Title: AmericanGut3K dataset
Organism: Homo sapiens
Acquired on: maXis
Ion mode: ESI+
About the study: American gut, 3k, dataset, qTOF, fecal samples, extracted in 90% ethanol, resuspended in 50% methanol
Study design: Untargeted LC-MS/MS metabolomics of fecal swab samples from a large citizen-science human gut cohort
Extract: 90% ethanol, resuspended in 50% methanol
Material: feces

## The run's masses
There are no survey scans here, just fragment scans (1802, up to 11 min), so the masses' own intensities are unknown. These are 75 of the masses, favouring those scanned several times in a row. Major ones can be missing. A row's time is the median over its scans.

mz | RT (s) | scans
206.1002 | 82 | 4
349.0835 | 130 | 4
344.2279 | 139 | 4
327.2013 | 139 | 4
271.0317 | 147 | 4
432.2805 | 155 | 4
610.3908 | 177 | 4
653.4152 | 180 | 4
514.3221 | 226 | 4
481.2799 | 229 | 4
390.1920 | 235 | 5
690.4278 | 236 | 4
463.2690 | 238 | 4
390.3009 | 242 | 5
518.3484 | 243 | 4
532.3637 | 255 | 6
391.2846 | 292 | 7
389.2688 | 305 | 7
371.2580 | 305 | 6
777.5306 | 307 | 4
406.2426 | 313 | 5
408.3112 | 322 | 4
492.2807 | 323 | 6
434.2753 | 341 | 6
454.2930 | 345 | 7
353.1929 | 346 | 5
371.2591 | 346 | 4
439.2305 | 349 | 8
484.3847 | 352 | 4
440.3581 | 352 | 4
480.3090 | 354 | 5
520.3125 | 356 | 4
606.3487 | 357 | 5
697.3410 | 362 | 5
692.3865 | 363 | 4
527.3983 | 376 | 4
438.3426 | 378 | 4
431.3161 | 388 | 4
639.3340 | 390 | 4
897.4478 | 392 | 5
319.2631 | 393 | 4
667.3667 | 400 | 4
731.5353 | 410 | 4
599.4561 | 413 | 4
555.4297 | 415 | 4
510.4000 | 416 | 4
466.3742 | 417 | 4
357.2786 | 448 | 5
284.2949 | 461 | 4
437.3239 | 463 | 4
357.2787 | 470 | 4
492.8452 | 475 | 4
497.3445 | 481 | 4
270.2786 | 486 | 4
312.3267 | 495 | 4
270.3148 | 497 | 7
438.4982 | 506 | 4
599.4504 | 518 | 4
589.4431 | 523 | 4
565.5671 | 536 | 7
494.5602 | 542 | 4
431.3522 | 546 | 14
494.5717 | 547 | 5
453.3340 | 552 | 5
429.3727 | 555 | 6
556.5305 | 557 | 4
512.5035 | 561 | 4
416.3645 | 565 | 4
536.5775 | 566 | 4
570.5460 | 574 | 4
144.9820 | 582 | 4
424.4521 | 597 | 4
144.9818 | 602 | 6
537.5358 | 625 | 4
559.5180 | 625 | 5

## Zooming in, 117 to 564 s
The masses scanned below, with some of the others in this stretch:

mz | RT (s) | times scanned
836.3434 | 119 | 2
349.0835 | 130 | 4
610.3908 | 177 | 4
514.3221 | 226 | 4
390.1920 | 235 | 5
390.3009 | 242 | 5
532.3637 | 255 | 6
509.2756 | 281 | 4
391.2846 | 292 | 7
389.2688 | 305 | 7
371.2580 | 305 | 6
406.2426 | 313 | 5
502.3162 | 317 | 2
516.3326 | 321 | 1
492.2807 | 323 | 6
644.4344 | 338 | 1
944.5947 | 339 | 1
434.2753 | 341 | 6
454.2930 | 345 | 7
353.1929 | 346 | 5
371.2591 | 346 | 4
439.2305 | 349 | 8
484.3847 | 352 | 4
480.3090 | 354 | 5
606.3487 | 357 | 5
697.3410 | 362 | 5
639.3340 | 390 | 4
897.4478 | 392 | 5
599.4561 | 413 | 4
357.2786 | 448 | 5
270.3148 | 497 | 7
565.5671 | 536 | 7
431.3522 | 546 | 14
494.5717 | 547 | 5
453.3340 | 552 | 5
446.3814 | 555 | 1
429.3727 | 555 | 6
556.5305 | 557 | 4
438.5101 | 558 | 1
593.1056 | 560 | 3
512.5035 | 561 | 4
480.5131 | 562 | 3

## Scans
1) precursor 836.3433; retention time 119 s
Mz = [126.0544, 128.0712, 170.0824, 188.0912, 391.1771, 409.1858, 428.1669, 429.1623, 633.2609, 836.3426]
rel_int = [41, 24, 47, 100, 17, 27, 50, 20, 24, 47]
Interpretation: Mass differences fit C8H13NO5 to 633.2609. Small ions: 128.0712 C6H10NO2+.

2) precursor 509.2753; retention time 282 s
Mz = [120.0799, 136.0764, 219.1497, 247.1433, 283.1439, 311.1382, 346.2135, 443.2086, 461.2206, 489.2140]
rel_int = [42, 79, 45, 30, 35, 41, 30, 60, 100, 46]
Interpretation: Best ion formula, uncertain: C28H37N4O5+. Estimated probability 0.63.
Fragment ions: 443.2086 C26H27N4O3+; 311.1382 C18H19N2O3+; 283.1439 C17H19N2O2+; 247.1433 C14H19N2O2+; 219.1497 C13H19N2O+; 136.0764 C8H10NO+; 120.0799 C8H10N+

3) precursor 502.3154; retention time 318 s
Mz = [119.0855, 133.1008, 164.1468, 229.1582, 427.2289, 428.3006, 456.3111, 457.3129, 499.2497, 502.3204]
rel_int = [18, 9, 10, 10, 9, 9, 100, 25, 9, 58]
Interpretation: Mass differences fit CH2O2 to 456.3111. Small ions: 133.1008 C10H13+, 119.0855 C9H11+.

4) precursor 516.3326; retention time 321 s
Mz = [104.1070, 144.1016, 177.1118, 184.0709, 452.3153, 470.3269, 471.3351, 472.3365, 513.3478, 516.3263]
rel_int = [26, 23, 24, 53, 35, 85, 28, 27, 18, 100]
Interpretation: Mass differences fit CH2O2 to 470.3269, CH2O2 + H2O to 452.3153. Small ions: 104.1070 C5H14NO+. Commonly read as 104.1070 (choline), though other structures fit.

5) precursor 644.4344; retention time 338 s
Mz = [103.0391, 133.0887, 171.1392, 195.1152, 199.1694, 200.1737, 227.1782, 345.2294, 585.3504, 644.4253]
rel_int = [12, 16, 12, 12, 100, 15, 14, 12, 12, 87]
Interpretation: Small ions: 103.0391 C4H7O3+.

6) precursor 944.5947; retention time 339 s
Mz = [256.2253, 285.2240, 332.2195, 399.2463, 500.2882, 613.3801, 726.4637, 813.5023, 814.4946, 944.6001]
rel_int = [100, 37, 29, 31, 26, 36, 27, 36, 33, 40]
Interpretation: Unknown.

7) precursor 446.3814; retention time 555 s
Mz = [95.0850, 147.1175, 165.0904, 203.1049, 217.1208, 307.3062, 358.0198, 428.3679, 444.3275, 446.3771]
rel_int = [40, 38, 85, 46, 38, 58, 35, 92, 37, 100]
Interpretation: Small ions: 147.1175 C11H15+, 95.0850 C7H11+.

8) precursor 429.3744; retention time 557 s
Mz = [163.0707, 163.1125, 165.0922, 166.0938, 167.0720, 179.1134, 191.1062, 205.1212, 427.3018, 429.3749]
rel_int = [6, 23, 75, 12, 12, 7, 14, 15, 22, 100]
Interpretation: Best ion formula, uncertain: C29H49O2+.

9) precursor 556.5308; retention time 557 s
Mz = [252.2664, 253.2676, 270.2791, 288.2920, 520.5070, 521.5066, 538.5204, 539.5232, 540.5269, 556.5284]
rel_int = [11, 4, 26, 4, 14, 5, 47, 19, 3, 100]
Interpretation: Likely formula C34H69NO4 ([M+H]+, ion C34H70NO4+). Estimated probability 0.91. Likely class: Sphingolipids.
Fragment ions: 556.5284 precursor; 538.5204 C34H68NO3+ loss of H2O; 520.5070 C34H66NO2+ loss of 2 H2O; 270.2791 C17H36NO+; 252.2664 C17H34N+

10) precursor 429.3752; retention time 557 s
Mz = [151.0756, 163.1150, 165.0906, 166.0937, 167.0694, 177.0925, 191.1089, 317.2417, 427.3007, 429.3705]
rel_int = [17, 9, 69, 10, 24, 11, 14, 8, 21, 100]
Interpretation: The ion is C29H49O2+. This scan alone may not settle the call.

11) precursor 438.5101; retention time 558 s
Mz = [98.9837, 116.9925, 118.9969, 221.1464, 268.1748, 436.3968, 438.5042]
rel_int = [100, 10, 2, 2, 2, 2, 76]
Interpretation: Likely inorganic or metal-containing ion. Estimated probability 0.80.

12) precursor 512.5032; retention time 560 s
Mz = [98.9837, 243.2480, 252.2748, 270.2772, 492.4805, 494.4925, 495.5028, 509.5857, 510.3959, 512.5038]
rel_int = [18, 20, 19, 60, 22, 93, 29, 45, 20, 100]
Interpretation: Tentatively the lipid Cer 32:0;O2 (C32H65NO3, [M+H]+).

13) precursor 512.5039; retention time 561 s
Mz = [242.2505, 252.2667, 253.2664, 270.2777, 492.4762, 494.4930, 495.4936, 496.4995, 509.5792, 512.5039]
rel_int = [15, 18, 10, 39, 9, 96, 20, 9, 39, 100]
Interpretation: Likely formula C32H65NO3 ([M+H]+, ion C32H66NO3+). Estimated probability 0.93.
Fragment ions: 512.5039 precursor; 494.4930 C32H64NO2+ loss of H2O; 270.2777 C17H36NO+; 252.2667 C17H34N+

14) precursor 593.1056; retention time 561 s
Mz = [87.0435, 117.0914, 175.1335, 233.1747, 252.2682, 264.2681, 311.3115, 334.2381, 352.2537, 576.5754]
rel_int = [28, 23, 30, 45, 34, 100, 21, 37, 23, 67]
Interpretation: Small ions: 117.0914 C6H13O2+, 87.0435 C4H7O2+.

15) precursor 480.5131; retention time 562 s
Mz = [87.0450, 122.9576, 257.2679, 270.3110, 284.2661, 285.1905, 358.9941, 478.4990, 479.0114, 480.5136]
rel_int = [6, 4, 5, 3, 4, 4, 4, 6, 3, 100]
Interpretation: Best ion formula, uncertain: C32H66NO+.

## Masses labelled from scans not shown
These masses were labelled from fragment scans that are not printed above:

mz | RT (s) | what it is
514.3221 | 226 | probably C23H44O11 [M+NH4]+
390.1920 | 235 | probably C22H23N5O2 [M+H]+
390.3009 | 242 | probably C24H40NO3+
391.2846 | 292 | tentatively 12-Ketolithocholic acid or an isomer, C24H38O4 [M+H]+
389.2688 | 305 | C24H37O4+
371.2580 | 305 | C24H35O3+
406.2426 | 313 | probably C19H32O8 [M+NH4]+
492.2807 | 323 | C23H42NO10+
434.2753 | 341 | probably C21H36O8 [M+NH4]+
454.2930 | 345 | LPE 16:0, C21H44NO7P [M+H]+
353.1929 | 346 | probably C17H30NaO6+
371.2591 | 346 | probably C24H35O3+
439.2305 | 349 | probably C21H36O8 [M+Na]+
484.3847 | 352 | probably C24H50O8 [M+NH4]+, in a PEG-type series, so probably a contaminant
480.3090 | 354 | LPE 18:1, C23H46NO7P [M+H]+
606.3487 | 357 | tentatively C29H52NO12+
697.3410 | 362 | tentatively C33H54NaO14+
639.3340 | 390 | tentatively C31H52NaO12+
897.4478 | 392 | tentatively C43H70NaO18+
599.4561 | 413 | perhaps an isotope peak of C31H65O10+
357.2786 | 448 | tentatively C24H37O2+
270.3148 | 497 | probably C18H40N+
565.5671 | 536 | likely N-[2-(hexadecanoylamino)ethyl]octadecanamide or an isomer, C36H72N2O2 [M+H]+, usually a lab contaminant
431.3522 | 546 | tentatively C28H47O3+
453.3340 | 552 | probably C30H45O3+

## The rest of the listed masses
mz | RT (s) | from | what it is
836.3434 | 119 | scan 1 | unknown
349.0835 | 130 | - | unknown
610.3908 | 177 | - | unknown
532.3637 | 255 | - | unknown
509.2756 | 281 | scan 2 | tentatively C28H37N4O5+
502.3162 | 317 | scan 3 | unknown
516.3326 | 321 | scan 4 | unknown
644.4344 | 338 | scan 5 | unknown
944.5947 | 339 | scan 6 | unknown
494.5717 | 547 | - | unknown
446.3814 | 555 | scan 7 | unknown
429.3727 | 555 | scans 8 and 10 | tentatively C29H49O2+
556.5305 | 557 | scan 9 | probably C34H69NO4 [M+H]+
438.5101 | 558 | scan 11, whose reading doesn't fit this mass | unknown
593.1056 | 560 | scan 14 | unknown
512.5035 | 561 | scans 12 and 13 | tentatively Cer 32:0;O2, C32H65NO3 [M+H]+
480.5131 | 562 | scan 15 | tentatively C32H66NO+